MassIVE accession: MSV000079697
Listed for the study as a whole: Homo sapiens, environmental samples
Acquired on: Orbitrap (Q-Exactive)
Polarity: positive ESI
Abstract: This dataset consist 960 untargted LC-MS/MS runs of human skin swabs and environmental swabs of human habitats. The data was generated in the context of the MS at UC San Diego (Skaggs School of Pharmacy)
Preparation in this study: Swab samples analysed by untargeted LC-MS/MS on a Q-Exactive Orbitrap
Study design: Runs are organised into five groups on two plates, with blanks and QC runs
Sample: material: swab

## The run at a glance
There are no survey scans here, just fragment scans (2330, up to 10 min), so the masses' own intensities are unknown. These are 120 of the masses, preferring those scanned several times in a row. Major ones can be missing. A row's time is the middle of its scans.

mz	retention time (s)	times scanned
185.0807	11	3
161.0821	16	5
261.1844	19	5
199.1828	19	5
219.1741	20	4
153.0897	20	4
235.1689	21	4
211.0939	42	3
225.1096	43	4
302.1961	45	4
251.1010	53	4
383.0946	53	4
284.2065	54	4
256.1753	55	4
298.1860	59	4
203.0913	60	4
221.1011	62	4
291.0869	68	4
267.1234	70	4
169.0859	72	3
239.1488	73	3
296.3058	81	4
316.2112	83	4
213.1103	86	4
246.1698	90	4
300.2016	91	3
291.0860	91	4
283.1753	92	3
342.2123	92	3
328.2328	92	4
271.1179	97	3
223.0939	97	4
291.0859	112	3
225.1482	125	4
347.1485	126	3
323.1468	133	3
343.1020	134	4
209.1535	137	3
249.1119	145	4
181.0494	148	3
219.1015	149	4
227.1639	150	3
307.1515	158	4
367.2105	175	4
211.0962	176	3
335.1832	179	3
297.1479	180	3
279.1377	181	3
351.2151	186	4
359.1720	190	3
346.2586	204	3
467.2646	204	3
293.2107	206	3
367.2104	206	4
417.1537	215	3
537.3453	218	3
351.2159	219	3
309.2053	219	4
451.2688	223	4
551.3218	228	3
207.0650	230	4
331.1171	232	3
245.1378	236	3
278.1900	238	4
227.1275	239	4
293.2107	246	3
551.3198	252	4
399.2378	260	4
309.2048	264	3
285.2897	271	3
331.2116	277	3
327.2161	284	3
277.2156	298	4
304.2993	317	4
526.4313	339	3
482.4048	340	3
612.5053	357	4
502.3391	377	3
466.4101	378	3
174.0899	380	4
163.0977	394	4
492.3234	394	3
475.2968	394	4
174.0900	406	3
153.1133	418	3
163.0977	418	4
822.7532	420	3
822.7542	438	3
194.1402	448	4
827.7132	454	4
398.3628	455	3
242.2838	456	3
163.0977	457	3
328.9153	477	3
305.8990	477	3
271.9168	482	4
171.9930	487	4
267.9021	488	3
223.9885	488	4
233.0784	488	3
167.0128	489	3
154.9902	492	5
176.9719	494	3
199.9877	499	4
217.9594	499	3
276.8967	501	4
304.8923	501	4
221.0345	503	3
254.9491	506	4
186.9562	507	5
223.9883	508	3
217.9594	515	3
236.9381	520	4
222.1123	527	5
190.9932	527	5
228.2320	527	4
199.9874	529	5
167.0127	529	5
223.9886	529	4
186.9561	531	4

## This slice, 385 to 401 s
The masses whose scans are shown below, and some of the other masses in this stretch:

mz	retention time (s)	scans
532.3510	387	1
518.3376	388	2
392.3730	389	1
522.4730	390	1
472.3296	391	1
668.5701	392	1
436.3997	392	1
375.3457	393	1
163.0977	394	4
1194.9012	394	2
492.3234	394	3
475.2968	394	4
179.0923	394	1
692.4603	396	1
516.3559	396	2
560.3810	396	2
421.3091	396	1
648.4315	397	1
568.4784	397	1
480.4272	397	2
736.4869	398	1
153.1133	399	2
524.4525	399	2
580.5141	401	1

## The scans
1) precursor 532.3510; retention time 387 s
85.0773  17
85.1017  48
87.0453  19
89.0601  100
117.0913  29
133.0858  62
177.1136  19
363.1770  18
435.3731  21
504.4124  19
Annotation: Tentatively CCCCCCCCCCCCCCOCCOCCOCCOCCOCCOS(=O)(=O)O or a related isomer (C24H50O9S, [M+NH4]+). Class: Organic sulfuric acids and derivatives. This scan alone may not settle the call.
Assigned peaks:
133.0858 C6H13O3+
117.0913 C6H13O2+
89.0601 C4H9O2+
85.1017 C6H13+

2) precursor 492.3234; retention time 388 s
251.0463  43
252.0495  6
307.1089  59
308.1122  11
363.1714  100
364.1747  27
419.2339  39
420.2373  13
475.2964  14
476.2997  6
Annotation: Tentatively bis(2,4-ditert-butylphenyl) hydrogen phosphate, CC(C)(C)c1ccc(OP(=O)(O)Oc2ccc(C(C)(C)C)cc2C(C)(C)C)c(C(C)(C)C)c1 (C28H43O4P, [M+NH4]+). Class: Organic phosphoric acids and derivatives.
Assigned peaks:
475.2964 C28H44O4P+
419.2339 C24H36O4P+
363.1714 C20H28O4P+
307.1089 C16H20O4P+
251.0463 C12H12O4P+
Ranked candidates for C28H43O4P [M+NH4]+:
bis(2,4-ditert-butylphenyl) hydrogen phosphate, CC(C)(C)c1ccc(OP(=O)(O)Oc2ccc(C(C)(C)C)cc2C(C)(C)C)c(C(C)(C)C)c1, p=0.64
bis(2,6-ditert-butylphenyl) hydrogen phosphate, CC(C)(C)c1cccc(C(C)(C)C)c1OP(=O)(O)Oc1c(C(C)(C)C)cccc1C(C)(C)C, p=0.04
bis(3,5-ditert-butylphenyl) hydrogen phosphate, CC(C)(C)c1cc(OP(=O)(O)Oc2cc(C(C)(C)C)cc(C(C)(C)C)c2)cc(C(C)(C)C)c1, p=0.03
none of these, p=0.29

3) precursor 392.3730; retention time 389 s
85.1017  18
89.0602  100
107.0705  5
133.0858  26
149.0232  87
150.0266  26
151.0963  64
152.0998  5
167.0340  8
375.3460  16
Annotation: Tentatively 2-[2-(2-hexadecoxyethoxy)ethoxy]ethanol, CCCCCCCCCCCCCCCCOCCOCCOCCO or a related isomer (C22H46O4, [M+NH4]+).
Assigned peaks:
375.3460 C22H47O4+
151.0963 C6H15O4+
107.0705 C4H11O3+
85.1017 C6H13+
Ranked candidates for C22H46O4 [M+NH4]+:
2-[2-(2-hexadecoxyethoxy)ethoxy]ethanol, CCCCCCCCCCCCCCCCOCCOCCOCCO, p=0.50
none of these, p=0.50

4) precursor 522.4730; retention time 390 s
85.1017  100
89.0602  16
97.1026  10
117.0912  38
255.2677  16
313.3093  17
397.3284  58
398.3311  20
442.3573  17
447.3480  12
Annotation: Likely formula C29H60O6 ([M+NH4]+, ion C29H64NO6+). This scan alone may not settle the call.
Assigned peaks:
255.2677 C17H35O+
117.0912 C6H13O2+
85.1017 C6H13+
Ranked candidates for C29H60O6 [M+NH4]+:
CCCCCCCCCCCCCCOCC(C)OCC(C)OCC(C)OCC(C)OCC(C)O (in silico), p=0.13
none of these, p=0.87

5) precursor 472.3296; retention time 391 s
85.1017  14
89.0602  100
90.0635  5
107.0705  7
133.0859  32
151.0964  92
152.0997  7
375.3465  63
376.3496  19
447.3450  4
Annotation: Tentatively 2-[2-(2-hexadecoxyethoxy)ethoxy]ethyl hydrogen sulfate, CCCCCCCCCCCCCCCCOCCOCCOCCOS(=O)(=O)O or a related isomer (C22H46O7S, [M+NH4]+). Class: Organic sulfuric acids and derivatives.
Assigned peaks:
375.3465 C22H47O4+
151.0964 C6H15O4+
133.0859 C6H13O3+
107.0705 C4H11O3+
89.0602 C4H9O2+
85.1017 C6H13+

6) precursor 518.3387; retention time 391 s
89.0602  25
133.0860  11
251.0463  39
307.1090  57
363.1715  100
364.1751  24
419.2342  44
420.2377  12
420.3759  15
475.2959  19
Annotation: Ion formula probably C30H49NO4P+.
Assigned peaks:
475.2959 C28H44O4P+
419.2342 C24H36O4P+
363.1715 C20H28O4P+
307.1090 C16H20O4P+
251.0463 C12H12O4P+

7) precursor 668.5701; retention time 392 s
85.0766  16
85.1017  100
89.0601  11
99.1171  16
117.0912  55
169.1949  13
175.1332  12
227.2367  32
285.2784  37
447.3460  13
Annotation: Likely formula C36H74O9 ([M+NH4]+, ion C36H78NO9+). This scan alone may not settle the call.
Assigned peaks:
285.2784 C18H37O2+
227.2367 C15H31O+
175.1332 C9H19O3+
169.1949 C12H25+
117.0912 C6H13O2+
99.1171 C7H15+
85.1017 C6H13+

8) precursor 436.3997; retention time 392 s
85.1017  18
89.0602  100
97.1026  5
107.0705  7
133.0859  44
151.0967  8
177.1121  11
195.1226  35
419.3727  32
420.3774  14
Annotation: Likely 2-[2-[2-(2-hexadecoxyethoxy)ethoxy]ethoxy]ethanol, CCCCCCCCCCCCCCCCOCCOCCOCCOCCO or a close isomer (C24H50O5, [M+NH4]+). Class: Organooxygen compounds.
Assigned peaks:
419.3727 C24H51O5+
195.1226 C8H19O5+
151.0967 C6H15O4+
107.0705 C4H11O3+
85.1017 C6H13+

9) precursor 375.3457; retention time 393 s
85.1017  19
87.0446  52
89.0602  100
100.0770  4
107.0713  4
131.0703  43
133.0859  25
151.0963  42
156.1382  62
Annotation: Appears at about the same time as scan 3, and the two masses fit one molecule, C22H46O4, as [M+NH4]+ there and [M+H]+ here. Tentatively 2-[2-(2-hexadecoxyethoxy)ethoxy]ethanol, CCCCCCCCCCCCCCCCOCCOCCOCCO or a related isomer (C22H46O4, [M+H]+). Class: Organooxygen compounds.
Assigned peaks:
151.0963 C6H15O4+
131.0703 C6H11O3+
107.0713 C4H11O3+
87.0446 C4H7O2+
85.1017 C6H13+

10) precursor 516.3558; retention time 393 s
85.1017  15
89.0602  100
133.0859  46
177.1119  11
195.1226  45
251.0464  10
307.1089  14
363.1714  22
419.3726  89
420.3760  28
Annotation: Tentatively CCCCCCCCCCCCCCCCOCCOCCOCCOCCOS(=O)(=O)O or a related isomer (C24H50O8S, [M+NH4]+). Class: Organic sulfuric acids and derivatives.
Assigned peaks:
419.3726 C24H51O5+
195.1226 C8H19O5+
177.1119 C8H17O4+
133.0859 C6H13O3+
89.0602 C4H9O2+
85.1017 C6H13+

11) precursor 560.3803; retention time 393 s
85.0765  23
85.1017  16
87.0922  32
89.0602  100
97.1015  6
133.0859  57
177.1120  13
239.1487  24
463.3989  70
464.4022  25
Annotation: Tentatively CCCCCCCCCCCCCCCCOCCOCCOCCOCCOCCOS(=O)(=O)O or a related isomer (C26H54O9S, [M+NH4]+). Class: Organic sulfuric acids and derivatives.
Assigned peaks:
463.3989 C26H55O6+
239.1487 C10H23O6+
177.1120 C8H17O4+
133.0859 C6H13O3+
97.1015 C7H13+
89.0602 C4H9O2+
85.1017 C6H13+

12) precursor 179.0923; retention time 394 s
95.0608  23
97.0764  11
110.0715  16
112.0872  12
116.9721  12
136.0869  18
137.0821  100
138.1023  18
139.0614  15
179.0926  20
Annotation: Likely formula C8H10N4O ([M+H]+, ion C8H11N4O+).
Assigned peaks:
179.0926 C8H11N4O+ precursor
139.0614 C5H7N4O+
137.0821 C6H9N4+
136.0869 C7H10N3+
112.0872 C5H10N3+
110.0715 C5H8N3+
97.0764 C5H9N2+
95.0608 C5H7N2+

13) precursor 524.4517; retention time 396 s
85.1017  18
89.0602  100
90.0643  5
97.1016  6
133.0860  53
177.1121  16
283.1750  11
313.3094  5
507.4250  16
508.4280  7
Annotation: Tentatively CCCCCCCCCCCCCCCCOCCOCCOCCOCCOCCOCCO or a related isomer (C28H58O7, [M+NH4]+). Class: Organooxygen compounds.
Assigned peaks:
507.4250 C28H59O7+
283.1750 C12H27O7+
97.1016 C7H13+
85.1017 C6H13+

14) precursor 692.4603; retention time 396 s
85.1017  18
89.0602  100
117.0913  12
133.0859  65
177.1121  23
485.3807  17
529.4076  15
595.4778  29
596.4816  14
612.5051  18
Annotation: Ion formula probably C35H66NO12+. The call may need more than this one scan.
Assigned peaks:
177.1121 C8H17O4+
133.0859 C6H13O3+
117.0913 C6H13O2+
89.0602 C4H9O2+
85.1017 C6H13+
Ranked candidates for C35H62O12 [M+NH4]+:
CCCCCCCCc1ccc(OCCOCCOCCOCCOCCOCCOCCOCCOCCOCCC(=O)O)cc1, p=0.10
CCCCCCCCc1ccc(OCCOCCOCCOCCOCCOCCOCCOCCOCCOCC(=O)OC)cc1, p=0.03
none of these, p=0.87

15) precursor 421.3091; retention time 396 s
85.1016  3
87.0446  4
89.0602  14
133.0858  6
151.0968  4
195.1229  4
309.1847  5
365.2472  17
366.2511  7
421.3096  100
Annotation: Losses from the precursor: C4H8 to 365.2472. By mass alone: 89.0602 C4H9O2+, 87.0446 C4H7O2+, 85.1016 C6H13+. No confident formula. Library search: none.

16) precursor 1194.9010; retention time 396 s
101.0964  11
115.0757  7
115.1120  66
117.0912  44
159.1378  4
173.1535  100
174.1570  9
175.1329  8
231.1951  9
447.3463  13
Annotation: By mass alone: 117.0912 C6H13O2+, 115.1120 C7H15O+, 115.0757 C6H11O2+, 101.0964 C6H13O+. No confident formula. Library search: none.

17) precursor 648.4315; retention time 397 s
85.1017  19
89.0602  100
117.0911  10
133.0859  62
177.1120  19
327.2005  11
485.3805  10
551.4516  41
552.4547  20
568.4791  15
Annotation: Tentatively CCCCCCCCCCCCCCCCOCCOCCOCCOCCOCCOCCOCCOS(=O)(=O)O or a related isomer (C30H62O11S, [M+NH4]+).
Assigned peaks:
551.4516 C30H63O8+
177.1120 C8H17O4+
133.0859 C6H13O3+
117.0911 C6H13O2+
89.0602 C4H9O2+
85.1017 C6H13+

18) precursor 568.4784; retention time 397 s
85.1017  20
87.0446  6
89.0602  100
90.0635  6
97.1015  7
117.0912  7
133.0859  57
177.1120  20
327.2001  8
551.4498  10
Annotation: Tentatively CCCCCCCCCCCCCCCCOCCOCCOCCOCCOCCOCCOCCO or a related isomer (C30H62O8, [M+NH4]+). Class: Organooxygen compounds.
Assigned peaks:
551.4498 C30H63O8+
117.0912 C6H13O2+
97.1015 C7H13+
87.0446 C4H7O2+
85.1017 C6H13+

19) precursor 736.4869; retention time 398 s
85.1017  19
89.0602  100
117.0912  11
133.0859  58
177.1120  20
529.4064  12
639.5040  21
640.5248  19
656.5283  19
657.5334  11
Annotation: Tentatively CCCCCCCCCCCCCCCCOCCOCCOCCOCCOCCOCCOCCOCCOCCOS(=O)(=O)O or a related isomer (C34H70O13S, [M+NH4]+).
Assigned peaks:
639.5040 C34H71O10+
177.1120 C8H17O4+
133.0859 C6H13O3+
117.0912 C6H13O2+
89.0602 C4H9O2+
85.1017 C6H13+

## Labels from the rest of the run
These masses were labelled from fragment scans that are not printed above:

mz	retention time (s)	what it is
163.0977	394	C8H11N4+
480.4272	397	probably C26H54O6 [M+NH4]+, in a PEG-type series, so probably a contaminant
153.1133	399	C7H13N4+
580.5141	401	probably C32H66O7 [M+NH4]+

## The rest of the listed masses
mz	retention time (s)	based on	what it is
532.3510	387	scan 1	tentatively CCCCCCCCCCCCCCOCCOCCOCCOCCOCCOS(=O)(=O)O or an isomer, C24H50O9S [M+NH4]+, usually a lab contaminant
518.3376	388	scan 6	tentatively C30H49NO4P+
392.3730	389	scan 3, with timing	probably [M+NH4]+ of the molecule that gives 375.3457 (tentatively 2-[2-(2-hexadecoxyethoxy)ethoxy]ethanol or an isomer), usually a lab contaminant
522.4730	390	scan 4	probably C29H60O6 [M+NH4]+
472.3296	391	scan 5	tentatively 2-[2-(2-hexadecoxyethoxy)ethoxy]ethyl hydrogen sulfate or an isomer, C22H46O7S [M+NH4]+, usually a lab contaminant
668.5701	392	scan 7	probably C36H74O9 [M+NH4]+
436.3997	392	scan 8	likely 2-[2-[2-(2-hexadecoxyethoxy)ethoxy]ethoxy]ethanol or an isomer, C24H50O5 [M+NH4]+, usually a lab contaminant
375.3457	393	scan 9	tentatively 2-[2-(2-hexadecoxyethoxy)ethoxy]ethanol or an isomer, C22H46O4 [M+H]+, usually a lab contaminant
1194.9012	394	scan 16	no label
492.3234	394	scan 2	tentatively bis(2,4-ditert-butylphenyl) hydrogen phosphate, C28H43O4P [M+NH4]+, usually a lab contaminant
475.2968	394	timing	probably [M+H]+ of the molecule that gives 492.3234 (C28H43O4P), usually a lab contaminant
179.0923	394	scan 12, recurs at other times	probably C8H10N4O [M+H]+ (perhaps background, or a peak's tail)
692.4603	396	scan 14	tentatively C35H66NO12+
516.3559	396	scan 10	tentatively CCCCCCCCCCCCCCCCOCCOCCOCCOCCOS(=O)(=O)O or an isomer, C24H50O8S [M+NH4]+, usually a lab contaminant
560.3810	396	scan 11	tentatively CCCCCCCCCCCCCCCCOCCOCCOCCOCCOCCOS(=O)(=O)O or an isomer, C26H54O9S [M+NH4]+, usually a lab contaminant
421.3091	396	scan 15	no label
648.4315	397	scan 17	tentatively CCCCCCCCCCCCCCCCOCCOCCOCCOCCOCCOCCOCCOS(=O)(=O)O or an isomer, C30H62O11S [M+NH4]+, usually a lab contaminant
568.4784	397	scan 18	tentatively CCCCCCCCCCCCCCCCOCCOCCOCCOCCOCCOCCOCCO or an isomer, C30H62O8 [M+NH4]+, usually a lab contaminant
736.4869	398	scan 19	tentatively CCCCCCCCCCCCCCCCOCCOCCOCCOCCOCCOCCOCCOCCOCCOS(=O)(=O)O or an isomer, C34H70O13S [M+NH4]+, usually a lab contaminant
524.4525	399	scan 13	tentatively CCCCCCCCCCCCCCCCOCCOCCOCCOCCOCCOCCO or an isomer, C28H58O7 [M+NH4]+, usually a lab contaminant

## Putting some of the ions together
- At 393 s, 2 masses probably come from one molecule, tentatively 2-[2-(2-hexadecoxyethoxy)ethoxy]ethanol or an isomer (C22H46O4), usually a lab contaminant: 375.3457 [M+H]+ and 392.3730 [M+NH4]+.
- At 394 s, 2 masses probably come from one molecule, tentatively bis(2,4-ditert-butylphenyl) hydrogen phosphate (C28H43O4P), usually a lab contaminant: 492.3234 [M+NH4]+ and 475.2968 [M+H]+.